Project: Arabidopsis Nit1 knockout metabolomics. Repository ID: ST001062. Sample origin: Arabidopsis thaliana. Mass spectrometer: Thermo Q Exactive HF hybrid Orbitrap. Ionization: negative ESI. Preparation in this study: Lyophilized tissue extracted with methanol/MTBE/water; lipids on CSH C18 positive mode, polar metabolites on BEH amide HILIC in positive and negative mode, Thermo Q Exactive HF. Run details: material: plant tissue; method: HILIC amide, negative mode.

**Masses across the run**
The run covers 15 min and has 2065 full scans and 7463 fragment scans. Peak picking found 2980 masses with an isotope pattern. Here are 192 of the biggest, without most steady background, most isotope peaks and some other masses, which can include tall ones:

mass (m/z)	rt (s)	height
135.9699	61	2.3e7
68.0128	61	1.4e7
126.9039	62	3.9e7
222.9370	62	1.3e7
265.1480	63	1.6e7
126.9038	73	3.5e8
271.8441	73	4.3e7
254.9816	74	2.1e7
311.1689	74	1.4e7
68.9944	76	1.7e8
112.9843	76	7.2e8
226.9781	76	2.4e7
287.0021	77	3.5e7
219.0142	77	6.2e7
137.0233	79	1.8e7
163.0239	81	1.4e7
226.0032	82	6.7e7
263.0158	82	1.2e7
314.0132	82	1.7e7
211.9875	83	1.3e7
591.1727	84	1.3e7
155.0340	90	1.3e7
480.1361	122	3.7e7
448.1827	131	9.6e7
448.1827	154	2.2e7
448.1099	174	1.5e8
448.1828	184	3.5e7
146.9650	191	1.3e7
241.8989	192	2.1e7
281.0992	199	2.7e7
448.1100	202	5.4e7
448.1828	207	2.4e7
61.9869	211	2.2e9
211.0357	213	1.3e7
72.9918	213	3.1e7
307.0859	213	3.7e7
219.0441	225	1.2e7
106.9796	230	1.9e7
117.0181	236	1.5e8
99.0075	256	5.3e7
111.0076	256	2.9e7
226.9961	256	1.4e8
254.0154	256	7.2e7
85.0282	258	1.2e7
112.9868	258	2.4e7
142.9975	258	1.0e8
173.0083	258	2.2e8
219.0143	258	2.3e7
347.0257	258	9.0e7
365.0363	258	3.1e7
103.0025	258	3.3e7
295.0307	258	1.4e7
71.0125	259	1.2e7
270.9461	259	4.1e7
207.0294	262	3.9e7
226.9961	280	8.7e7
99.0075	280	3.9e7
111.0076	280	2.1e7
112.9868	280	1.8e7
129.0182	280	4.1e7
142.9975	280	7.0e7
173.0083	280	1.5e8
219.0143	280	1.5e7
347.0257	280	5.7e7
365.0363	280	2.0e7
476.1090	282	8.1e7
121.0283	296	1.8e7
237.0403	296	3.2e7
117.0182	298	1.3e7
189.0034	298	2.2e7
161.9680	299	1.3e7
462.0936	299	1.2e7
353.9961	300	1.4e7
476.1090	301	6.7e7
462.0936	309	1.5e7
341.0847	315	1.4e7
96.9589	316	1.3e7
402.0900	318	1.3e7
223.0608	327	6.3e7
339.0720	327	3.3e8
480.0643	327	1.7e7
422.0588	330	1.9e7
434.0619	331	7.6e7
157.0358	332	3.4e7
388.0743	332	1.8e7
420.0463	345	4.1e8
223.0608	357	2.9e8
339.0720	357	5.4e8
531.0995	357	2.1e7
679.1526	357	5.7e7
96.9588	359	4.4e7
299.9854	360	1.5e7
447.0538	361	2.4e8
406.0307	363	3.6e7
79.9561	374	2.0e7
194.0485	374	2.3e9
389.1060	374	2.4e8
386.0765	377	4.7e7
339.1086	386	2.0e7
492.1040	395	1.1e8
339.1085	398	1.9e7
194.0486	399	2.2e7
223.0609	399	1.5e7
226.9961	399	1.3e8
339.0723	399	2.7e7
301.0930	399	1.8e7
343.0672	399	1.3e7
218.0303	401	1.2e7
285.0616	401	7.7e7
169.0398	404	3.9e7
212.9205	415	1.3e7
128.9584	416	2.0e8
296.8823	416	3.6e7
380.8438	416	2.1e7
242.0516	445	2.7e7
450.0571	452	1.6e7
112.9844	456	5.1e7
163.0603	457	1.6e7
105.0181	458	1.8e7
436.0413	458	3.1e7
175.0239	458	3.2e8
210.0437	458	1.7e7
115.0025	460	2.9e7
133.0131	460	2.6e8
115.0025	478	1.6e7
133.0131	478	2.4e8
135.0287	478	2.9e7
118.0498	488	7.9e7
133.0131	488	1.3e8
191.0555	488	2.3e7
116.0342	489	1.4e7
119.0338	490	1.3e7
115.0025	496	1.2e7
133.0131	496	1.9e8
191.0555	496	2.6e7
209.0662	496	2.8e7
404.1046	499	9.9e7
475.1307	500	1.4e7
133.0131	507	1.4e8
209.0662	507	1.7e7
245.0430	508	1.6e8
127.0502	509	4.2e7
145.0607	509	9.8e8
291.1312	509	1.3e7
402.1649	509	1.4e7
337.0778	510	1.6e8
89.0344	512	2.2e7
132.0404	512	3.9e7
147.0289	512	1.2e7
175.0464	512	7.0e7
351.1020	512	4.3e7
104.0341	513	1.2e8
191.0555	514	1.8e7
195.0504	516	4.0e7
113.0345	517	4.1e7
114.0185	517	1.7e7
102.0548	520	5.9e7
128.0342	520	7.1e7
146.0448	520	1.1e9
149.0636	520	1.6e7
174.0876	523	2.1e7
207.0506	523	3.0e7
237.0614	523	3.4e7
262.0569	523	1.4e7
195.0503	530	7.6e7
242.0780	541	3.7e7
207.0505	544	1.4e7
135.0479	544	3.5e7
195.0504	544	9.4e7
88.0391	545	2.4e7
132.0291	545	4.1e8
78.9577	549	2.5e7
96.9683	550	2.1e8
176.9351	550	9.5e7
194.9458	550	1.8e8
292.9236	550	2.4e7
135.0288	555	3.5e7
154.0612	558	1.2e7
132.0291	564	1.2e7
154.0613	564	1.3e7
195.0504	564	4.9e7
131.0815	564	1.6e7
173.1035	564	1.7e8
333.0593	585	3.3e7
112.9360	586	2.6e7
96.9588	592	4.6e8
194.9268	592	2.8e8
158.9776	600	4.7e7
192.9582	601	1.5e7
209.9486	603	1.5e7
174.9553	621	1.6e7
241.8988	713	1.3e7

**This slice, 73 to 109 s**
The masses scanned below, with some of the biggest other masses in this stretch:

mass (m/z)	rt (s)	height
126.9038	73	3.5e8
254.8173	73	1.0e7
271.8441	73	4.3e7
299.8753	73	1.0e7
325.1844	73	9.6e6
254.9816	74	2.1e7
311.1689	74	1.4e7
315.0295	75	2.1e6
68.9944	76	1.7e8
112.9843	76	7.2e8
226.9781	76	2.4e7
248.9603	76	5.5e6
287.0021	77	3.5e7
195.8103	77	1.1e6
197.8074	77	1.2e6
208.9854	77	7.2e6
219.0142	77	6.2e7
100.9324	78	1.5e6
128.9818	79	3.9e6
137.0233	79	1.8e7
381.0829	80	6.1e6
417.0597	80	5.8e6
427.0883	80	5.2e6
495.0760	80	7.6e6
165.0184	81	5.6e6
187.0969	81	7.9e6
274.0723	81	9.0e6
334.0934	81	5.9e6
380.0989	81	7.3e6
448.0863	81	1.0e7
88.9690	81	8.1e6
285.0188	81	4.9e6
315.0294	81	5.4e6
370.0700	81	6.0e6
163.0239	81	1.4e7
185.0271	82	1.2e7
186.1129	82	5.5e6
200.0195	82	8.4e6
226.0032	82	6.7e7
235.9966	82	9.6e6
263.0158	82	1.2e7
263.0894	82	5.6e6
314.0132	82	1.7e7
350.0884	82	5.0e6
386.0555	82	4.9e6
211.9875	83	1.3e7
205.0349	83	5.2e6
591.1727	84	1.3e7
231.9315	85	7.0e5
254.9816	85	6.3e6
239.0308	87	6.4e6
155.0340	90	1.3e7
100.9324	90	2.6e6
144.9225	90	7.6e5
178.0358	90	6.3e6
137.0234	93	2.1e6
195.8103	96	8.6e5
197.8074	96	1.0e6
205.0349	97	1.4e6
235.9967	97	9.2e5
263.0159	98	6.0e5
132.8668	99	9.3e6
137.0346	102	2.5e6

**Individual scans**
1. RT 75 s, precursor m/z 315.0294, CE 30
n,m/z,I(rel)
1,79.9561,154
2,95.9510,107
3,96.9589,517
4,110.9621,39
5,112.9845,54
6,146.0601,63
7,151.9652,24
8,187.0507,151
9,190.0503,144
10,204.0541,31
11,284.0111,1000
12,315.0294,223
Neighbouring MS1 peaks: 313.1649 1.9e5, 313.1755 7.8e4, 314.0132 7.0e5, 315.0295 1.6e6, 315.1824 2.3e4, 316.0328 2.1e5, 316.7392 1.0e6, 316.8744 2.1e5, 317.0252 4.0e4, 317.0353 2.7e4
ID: Best ion formula, uncertain: C11H11N2O7S-.
Fragment ions: 315.0294 = C11H11N2O7S- (precursor) | 190.0503 = C10H8NO3- | 187.0507 = C10H7N2O2- | 146.0601 = C9H8NO- | 96.9589 = HO4S-

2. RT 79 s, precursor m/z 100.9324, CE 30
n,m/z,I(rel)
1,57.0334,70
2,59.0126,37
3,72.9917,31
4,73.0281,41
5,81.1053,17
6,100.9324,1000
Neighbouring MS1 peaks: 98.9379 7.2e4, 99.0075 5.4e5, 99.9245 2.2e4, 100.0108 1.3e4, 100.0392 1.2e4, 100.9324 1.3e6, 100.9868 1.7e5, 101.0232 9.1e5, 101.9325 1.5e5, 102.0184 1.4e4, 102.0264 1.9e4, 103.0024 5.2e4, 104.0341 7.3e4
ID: No annotation.

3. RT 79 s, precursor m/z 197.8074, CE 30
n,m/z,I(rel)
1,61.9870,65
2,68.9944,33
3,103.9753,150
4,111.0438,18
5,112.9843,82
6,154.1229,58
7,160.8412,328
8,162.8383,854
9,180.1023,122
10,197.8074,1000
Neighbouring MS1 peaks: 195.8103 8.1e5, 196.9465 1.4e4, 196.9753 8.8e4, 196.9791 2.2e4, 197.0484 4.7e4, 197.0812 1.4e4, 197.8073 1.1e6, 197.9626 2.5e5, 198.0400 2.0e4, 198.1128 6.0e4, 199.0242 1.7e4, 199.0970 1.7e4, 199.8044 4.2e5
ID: Reads as inorganic or metal-containing ion.

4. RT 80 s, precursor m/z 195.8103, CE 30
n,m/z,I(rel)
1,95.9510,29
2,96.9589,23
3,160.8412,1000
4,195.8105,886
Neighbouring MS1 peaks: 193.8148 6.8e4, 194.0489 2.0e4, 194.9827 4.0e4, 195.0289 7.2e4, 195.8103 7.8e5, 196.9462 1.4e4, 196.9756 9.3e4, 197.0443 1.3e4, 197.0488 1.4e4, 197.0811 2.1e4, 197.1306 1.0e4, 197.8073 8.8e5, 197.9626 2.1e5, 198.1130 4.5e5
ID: Reads as inorganic or metal-containing ion.

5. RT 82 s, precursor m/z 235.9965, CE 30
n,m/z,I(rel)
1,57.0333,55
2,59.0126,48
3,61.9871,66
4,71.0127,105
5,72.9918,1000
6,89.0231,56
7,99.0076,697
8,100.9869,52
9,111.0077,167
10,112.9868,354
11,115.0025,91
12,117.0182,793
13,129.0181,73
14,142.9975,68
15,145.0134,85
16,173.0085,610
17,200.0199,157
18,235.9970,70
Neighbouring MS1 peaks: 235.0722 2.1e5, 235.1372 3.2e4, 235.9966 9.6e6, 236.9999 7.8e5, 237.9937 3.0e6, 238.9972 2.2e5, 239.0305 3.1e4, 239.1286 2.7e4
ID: Best ion formula, uncertain: C7H7ClNO6-.
Fragment ions: 235.9970 = C7H7ClNO6- (precursor) | 173.0085 = C6H5O6- loss of CH2ClN | 145.0134 = C5H5O5- loss of C2H2ClNO | 142.9975 = C5H3O5- loss of C2H4ClNO | 129.0181 = C5H5O4- | 117.0182 = C4H5O4- | 115.0025 = C4H3O4- | 112.9868 = C4HO4- | 111.0077 = C5H3O3- | 100.9869 = C3HO4- | 99.0076 = C4H3O3- | 89.0231 = C3H5O3- | 72.9918 = C2HO3- | 71.0127 = C3H3O2- | 59.0126 = C2H3O2- | 57.0333 = C3H5O-

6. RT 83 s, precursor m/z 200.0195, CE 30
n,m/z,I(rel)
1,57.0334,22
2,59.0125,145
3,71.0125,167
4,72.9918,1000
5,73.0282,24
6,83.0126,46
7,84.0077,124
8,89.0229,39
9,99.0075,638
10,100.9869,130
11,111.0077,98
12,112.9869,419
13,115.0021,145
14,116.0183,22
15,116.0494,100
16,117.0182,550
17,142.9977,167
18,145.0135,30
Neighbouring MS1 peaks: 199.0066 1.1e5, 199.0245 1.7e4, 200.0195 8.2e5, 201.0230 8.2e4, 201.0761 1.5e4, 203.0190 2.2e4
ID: Appears at about the same time as scan 5, and the two masses fit one molecule, C7H7NO6, as [M+Cl]- there and [M-H]- here. From this scan alone: Tentative formulas, best first: C7H6NO6- 0.90. The first would be C7H7NO6 as [M-H]-. Under C7H6NO6-: assigned ions: 142.9977 C5H3O5-, 117.0182 C4H5O4-, 115.0021 C4H3O4-, 112.9869 C4HO4-, 111.0077 C5H3O3-, 100.9869 C3HO4-, 99.0075 C4H3O3-, 84.0077 C3H2NO2-, 83.0126 C4H3O2-, 72.9918 C2HO3-, 71.0125 C3H3O2-, 59.0125 C2H3O2-.

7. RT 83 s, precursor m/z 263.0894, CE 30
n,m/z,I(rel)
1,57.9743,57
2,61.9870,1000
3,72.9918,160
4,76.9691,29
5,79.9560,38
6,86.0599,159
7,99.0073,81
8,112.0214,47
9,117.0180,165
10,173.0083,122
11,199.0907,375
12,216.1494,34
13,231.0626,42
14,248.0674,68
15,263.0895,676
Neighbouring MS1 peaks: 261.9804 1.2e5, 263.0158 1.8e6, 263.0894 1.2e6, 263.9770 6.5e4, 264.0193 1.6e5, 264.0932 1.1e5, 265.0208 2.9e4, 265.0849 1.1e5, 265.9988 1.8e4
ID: Fragments with one fitting formula: 99.0073 C4H3O3-, 86.0599 C4H8NO-, 72.9918 C2HO3-. Tentative formulas, best first: C9H15N2O7- 0.38. The spectrum may be mixed.

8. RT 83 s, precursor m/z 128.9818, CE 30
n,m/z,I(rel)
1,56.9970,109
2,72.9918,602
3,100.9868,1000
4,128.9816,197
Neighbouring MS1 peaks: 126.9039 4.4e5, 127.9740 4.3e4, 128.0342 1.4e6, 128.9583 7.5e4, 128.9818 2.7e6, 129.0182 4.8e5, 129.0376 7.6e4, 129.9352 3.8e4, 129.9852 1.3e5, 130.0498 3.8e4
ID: Ion C4HO5-, likely [M-H]- of C4H2O5; structure open.
Fragment ions: 128.9816 = C4HO5- (precursor) | 100.9868 = C3HO4- loss of CO | 72.9918 = C2HO3- loss of C2O2 | 56.9970 = C2HO2- loss of C2O3

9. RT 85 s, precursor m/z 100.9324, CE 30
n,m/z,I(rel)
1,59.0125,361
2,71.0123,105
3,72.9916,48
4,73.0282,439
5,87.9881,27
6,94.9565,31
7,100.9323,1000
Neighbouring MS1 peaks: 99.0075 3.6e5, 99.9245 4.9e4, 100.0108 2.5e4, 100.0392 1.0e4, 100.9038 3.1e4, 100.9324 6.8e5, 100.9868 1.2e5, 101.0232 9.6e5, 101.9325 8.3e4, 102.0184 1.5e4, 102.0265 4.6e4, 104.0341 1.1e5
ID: No confident match or formula. The spectrum may be mixed.

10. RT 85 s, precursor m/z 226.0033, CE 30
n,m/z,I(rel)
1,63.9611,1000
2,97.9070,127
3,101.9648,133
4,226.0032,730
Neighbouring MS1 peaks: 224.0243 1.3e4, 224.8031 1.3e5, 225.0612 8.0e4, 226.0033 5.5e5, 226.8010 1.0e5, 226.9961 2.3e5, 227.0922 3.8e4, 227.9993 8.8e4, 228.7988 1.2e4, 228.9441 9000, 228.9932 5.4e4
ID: Reads as inorganic or metal-containing ion. This scan alone may not settle the call.

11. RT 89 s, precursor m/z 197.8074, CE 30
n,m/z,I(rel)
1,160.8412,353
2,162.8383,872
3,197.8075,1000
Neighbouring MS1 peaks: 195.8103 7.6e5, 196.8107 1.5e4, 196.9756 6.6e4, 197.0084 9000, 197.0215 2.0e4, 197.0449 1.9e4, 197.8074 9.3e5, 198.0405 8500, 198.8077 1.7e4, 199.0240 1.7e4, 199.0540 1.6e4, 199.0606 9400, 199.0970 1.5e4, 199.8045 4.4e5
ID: Reads as inorganic or metal-containing ion. This scan alone may not settle the call.

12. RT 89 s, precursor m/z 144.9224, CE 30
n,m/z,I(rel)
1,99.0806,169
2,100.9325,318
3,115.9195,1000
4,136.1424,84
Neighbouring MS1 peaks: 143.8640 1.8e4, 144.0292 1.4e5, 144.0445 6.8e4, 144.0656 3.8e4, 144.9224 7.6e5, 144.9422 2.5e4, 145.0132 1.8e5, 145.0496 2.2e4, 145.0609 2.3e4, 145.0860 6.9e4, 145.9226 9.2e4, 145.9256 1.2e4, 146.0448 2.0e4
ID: Reads as inorganic or metal-containing ion.

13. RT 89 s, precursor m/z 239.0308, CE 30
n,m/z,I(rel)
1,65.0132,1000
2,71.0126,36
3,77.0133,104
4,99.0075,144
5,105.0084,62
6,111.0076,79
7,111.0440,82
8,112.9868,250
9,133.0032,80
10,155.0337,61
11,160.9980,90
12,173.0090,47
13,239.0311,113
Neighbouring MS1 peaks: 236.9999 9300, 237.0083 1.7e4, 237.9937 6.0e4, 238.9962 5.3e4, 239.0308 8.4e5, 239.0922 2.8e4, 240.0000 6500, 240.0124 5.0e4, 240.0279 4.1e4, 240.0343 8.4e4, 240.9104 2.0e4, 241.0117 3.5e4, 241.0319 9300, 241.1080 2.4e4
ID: Ion C9H7N2O6-, likely [M-H]- of C9H8N2O6; structure open.
Fragment ions: 239.0311 = C9H7N2O6- (precursor) | 155.0337 = C7H7O4- loss of C2N2O2 | 112.9868 = C4HO4- | 111.0440 = C6H7O2- | 111.0076 = C5H3O3- | 99.0075 = C4H3O3- | 77.0133 = C4HN2- | 65.0132 = C3HN2-

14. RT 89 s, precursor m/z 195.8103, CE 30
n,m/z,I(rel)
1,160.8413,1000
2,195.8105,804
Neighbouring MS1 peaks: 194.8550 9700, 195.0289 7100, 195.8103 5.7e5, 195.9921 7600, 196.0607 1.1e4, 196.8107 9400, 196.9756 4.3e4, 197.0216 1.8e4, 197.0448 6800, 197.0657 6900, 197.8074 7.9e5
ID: Reads as inorganic or metal-containing ion. This scan alone may not settle the call.

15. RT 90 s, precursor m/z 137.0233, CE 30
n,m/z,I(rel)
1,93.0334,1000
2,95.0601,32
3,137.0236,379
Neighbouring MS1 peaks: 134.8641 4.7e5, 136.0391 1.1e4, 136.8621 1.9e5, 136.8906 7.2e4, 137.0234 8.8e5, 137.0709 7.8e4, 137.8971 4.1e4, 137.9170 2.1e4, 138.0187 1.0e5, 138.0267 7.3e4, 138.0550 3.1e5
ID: Ion C7H5O3-, likely [M-H]- of C7H6O3; structure open. This scan alone may not settle the call.
Fragment ions: 137.0236 = C7H5O3- (precursor) | 93.0334 = C6H5O- loss of CO2
Candidates for C7H6O3 [M-H]-, with the chance of each: Salicylic acid, O=C(O)c1ccccc1O, p=0.23 | 4-Hydroxybenzoic acid, O=C(O)c1ccc(O)cc1, p=0.12 | O=C(O)C1=CC(=CO)C=C1, p=0.07 | 3-hydroxybenzoic acid, O=C(O)c1cccc(O)c1, p=0.07 | not listed, p=0.51

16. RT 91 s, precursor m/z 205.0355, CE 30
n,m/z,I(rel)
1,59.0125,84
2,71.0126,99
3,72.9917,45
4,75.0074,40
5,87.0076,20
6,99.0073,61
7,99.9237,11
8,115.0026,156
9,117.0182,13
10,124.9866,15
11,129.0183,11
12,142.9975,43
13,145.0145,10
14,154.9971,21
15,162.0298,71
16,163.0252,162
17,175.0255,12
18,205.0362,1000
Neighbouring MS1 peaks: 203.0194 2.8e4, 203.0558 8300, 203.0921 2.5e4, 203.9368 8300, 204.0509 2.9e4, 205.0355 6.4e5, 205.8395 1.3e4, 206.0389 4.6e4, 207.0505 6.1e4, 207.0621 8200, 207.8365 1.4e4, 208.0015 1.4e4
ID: Precursor loses C5H8O4 to 72.9917. Fragments with one fitting formula: 142.9975 C5H3O5-, 115.0026 C4H3O4-, 87.0076 C3H3O3-, 75.0074 C2H3O3-, 72.9917 C2HO3-, 71.0126 C3H3O2-, 59.0125 C2H3O2-.

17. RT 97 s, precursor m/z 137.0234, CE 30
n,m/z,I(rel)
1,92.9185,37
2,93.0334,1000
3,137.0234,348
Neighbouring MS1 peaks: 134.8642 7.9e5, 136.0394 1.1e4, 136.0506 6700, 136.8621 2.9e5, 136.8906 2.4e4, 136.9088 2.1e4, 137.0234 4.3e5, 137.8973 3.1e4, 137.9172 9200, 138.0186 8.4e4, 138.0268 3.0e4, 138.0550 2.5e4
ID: Ion C7H5O3-, likely [M-H]- of C7H6O3; structure open.
Fragment ions: 137.0234 = C7H5O3- (precursor) | 93.0334 = C6H5O- loss of CO2
Candidates for C7H6O3 [M-H]-, with the chance of each: Salicylic acid, O=C(O)c1ccccc1O, p=0.28 | 4-Hydroxybenzoic acid, O=C(O)c1ccc(O)cc1, p=0.15 | O=C(O)C1=CC(=CO)C=C1, p=0.09 | 3-hydroxybenzoic acid, O=C(O)c1cccc(O)c1, p=0.09 | not listed, p=0.39

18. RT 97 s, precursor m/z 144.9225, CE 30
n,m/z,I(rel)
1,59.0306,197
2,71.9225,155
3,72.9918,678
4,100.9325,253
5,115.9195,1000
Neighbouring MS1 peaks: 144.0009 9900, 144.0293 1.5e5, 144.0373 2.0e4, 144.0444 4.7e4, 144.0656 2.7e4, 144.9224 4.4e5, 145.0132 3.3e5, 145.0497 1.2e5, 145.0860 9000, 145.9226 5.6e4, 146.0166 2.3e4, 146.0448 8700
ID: Reads as inorganic or metal-containing ion. The spectrum may be mixed.

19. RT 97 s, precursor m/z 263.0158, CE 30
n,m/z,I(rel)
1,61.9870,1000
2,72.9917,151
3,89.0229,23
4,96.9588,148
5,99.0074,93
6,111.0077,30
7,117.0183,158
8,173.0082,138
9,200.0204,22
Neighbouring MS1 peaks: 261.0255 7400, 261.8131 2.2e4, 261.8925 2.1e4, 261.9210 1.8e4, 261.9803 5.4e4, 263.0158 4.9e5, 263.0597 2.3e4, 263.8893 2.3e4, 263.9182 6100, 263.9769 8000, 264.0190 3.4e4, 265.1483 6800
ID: Best ion formula, uncertain: C7H7N2O9-.
Fragment ions: 173.0082 = C6H5O6- loss of CH2N2O3 | 117.0183 = C4H5O4- | 99.0074 = C4H3O3- | 72.9917 = C2HO3-

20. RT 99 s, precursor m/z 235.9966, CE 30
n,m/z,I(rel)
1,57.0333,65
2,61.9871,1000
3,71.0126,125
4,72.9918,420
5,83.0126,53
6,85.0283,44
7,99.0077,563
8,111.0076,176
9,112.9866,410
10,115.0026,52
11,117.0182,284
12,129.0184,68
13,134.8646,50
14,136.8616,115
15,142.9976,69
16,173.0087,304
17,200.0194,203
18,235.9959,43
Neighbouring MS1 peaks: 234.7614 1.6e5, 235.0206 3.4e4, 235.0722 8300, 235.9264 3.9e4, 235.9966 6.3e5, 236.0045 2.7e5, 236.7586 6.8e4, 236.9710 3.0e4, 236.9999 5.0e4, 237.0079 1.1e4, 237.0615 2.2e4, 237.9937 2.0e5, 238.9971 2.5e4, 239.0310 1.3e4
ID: Best ion formula, uncertain: C7H7ClNO6-.
Fragment ions: 235.9959 = C7H7ClNO6- (precursor) | 200.0194 = C7H6NO6- loss of HCl | 173.0087 = C6H5O6- loss of CH2ClN | 142.9976 = C5H3O5- loss of C2H4ClNO | 129.0184 = C5H5O4- | 117.0182 = C4H5O4- | 115.0026 = C4H3O4- | 112.9866 = C4HO4- | 111.0076 = C5H3O3- | 99.0077 = C4H3O3- | 85.0283 = C4H5O2- | 83.0126 = C4H3O2- | 72.9918 = C2HO3- | 71.0126 = C3H3O2- | 57.0333 = C3H5O-

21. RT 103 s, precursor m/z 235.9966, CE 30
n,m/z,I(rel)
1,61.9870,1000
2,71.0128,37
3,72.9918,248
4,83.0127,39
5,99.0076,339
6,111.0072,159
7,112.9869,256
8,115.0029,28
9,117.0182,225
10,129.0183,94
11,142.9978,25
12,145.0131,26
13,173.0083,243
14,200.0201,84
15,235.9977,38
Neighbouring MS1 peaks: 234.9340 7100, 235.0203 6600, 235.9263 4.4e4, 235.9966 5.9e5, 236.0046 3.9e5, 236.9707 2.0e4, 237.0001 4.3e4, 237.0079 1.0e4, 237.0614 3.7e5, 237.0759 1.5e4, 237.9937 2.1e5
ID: Best ion formula, uncertain: C7H7ClNO6-.
Fragment ions: 173.0083 = C6H5O6- loss of CH2ClN | 129.0183 = C5H5O4- | 117.0182 = C4H5O4- | 112.9869 = C4HO4- | 111.0072 = C5H3O3- | 99.0076 = C4H3O3- | 72.9918 = C2HO3-

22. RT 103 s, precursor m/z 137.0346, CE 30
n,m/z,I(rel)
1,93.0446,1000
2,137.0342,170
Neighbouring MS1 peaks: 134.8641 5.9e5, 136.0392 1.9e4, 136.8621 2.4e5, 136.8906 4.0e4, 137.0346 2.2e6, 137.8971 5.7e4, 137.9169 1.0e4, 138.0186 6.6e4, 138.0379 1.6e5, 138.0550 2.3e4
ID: Ion C6H5N2O2-, likely [M-H]- of C6H6N2O2; structure open. This scan alone may not settle the call.
Fragment ions: 137.0342 = C6H5N2O2- (precursor) | 93.0446 = C5H5N2- loss of CO2
Candidates for C6H6N2O2 [M-H]-, with the chance of each: 6-aminonicotinic acid, Nc1ccc(C(=O)O)cn1, p=0.10 | 2-aminonicotinic acid, Nc1ncccc1C(=O)O, p=0.04 | 5-methylidene-4H-pyridazine-6-carboxylic acid, C=C1CC=NN=C1C(=O)O, p=0.03 | Urocanic acid, O=C(O)C=Cc1cnc[nH]1, p=0.03 | 4-aminonicotinic acid, Nc1ccncc1C(=O)O, p=0.03 | not listed, p=0.77

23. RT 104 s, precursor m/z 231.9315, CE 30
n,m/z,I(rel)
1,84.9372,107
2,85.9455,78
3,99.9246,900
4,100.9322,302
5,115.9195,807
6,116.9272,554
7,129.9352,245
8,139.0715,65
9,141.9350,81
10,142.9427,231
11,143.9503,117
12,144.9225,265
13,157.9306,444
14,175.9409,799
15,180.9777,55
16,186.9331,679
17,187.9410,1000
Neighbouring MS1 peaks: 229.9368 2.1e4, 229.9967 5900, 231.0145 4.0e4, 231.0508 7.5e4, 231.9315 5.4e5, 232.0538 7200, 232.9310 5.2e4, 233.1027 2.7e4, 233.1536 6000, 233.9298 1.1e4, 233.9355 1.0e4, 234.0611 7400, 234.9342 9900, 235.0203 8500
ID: Reads as inorganic or metal-containing ion.

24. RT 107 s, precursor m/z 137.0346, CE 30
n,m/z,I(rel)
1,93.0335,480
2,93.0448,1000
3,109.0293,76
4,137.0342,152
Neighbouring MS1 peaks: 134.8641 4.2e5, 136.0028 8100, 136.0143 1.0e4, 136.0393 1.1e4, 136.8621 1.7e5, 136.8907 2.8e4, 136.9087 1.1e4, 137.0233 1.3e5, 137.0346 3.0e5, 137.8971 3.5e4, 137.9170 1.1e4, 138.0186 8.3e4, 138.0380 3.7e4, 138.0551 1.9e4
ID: Ion C6H5N2O2-, likely [M-H]- of C6H6N2O2; structure open. The spectrum may be mixed.
Fragment ions: 137.0342 = C6H5N2O2- (precursor) | 93.0448 = C5H5N2- loss of CO2
Candidates for C6H6N2O2 [M-H]-, with the chance of each: 6-aminonicotinic acid, Nc1ccc(C(=O)O)cn1, p=0.07 | 1H-1,4-diazepine-2-carboxylic acid, O=C(O)C1=CN=CC=CN1, p=0.04 | Urocanic acid, O=C(O)C=Cc1cnc[nH]1, p=0.03 | 2-aminonicotinic acid, Nc1ncccc1C(=O)O, p=0.03 | 1H-1,4-diazepine-6-carboxylic acid, O=C(O)C1=CNC=CN=C1, p=0.03 | not listed, p=0.80

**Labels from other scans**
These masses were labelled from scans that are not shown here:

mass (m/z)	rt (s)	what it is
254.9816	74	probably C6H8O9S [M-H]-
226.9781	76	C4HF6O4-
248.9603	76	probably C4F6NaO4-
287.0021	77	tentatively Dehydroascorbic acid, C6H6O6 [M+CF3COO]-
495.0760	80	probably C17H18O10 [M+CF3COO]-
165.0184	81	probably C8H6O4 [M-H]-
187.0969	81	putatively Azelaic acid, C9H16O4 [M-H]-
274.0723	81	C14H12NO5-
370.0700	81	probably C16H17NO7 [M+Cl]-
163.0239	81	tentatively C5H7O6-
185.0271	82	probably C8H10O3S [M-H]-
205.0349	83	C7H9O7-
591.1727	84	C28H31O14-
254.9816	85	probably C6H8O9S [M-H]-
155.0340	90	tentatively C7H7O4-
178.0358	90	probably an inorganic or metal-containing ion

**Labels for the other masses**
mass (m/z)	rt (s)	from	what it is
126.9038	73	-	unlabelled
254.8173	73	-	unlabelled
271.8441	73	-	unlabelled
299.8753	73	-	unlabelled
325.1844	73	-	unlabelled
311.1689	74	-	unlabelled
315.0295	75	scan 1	tentatively C11H11N2O7S-
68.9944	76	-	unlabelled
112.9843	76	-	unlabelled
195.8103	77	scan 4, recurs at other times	probably an inorganic or metal-containing ion (perhaps background, or a peak's tail)
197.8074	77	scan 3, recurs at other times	probably an inorganic or metal-containing ion (perhaps background, or a peak's tail)
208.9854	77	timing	probably [M+Cl]- of the molecule that gives 287.0021 (tentatively Dehydroascorbic acid)
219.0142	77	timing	probably [M+HCOO]- of the molecule that gives 287.0021 (tentatively Dehydroascorbic acid)
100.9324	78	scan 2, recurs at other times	unlabelled (perhaps background, or a peak's tail)
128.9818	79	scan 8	probably C4H2O5 [M-H]-
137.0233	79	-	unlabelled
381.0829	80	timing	probably [M-H]- of the molecule that gives 495.0760 (C17H18O10)
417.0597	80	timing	probably [M+Cl]- of the molecule that gives 495.0760 (C17H18O10)
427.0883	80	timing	probably [M+HCOO]- of the molecule that gives 495.0760 (C17H18O10)
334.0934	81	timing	probably [M-H]- of the molecule that gives 370.0700 (C16H17NO7)
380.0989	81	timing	probably [M+HCOO]- of the molecule that gives 370.0700 (C16H17NO7)
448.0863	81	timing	probably [M+CF3COO]- of the molecule that gives 370.0700 (C16H17NO7)
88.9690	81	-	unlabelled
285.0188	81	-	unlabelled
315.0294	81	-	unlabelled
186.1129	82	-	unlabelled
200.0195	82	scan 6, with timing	probably [M-H]- of the molecule that gives 235.9966 (tentatively C7H7NO6)
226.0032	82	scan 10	probably an inorganic or metal-containing ion
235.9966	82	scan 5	tentatively C7H7ClNO6-, which with 200.0195, 263.0158 and 314.0132 fits [M+Cl]- of C7H7NO6
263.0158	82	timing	probably [M+NO3]- of the molecule that gives 235.9966 (tentatively C7H7NO6)
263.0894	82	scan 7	unlabelled
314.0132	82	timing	probably [M+CF3COO]- of the molecule that gives 235.9966 (tentatively C7H7NO6)
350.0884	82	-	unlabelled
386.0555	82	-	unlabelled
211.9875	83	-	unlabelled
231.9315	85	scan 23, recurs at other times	probably an inorganic or metal-containing ion (perhaps background, or a peak's tail)
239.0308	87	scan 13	probably C9H8N2O6 [M-H]-
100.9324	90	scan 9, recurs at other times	unlabelled (perhaps background, or a peak's tail)
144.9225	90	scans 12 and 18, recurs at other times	probably an inorganic or metal-containing ion (perhaps background, or a peak's tail)
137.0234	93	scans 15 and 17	probably C7H6O3 [M-H]-
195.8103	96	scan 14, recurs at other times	probably an inorganic or metal-containing ion (perhaps background, or a peak's tail)
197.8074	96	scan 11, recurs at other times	probably an inorganic or metal-containing ion (perhaps background, or a peak's tail)
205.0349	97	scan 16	unlabelled
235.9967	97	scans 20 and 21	tentatively C7H7ClNO6-
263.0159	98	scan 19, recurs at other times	tentatively C7H7N2O9- (perhaps background, or a peak's tail)
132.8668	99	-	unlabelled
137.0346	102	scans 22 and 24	probably C6H6N2O2 [M-H]-

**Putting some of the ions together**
- At 77 s, 3 masses probably come from one molecule, tentatively Dehydroascorbic acid (C6H6O6): 287.0021 [M+CF3COO]-, 219.0142 [M+HCOO]- and 208.9854 [M+Cl]-.
- At 80 s, 4 masses probably come from one molecule, C17H18O10: 495.0760 [M+CF3COO]-, 381.0829 [M-H]-, 427.0883 [M+HCOO]- and 417.0597 [M+Cl]-.
- At 81 s, 4 masses probably come from one molecule, C16H17NO7: 370.0700 [M+Cl]-, 334.0934 [M-H]-, 380.0989 [M+HCOO]- and 448.0863 [M+CF3COO]-.
- At 82 s, 4 masses probably come from one molecule, C7H7NO6: 235.9966 [M+Cl]-, 200.0195 [M-H]-, 263.0158 [M+NO3]- and 314.0132 [M+CF3COO]-.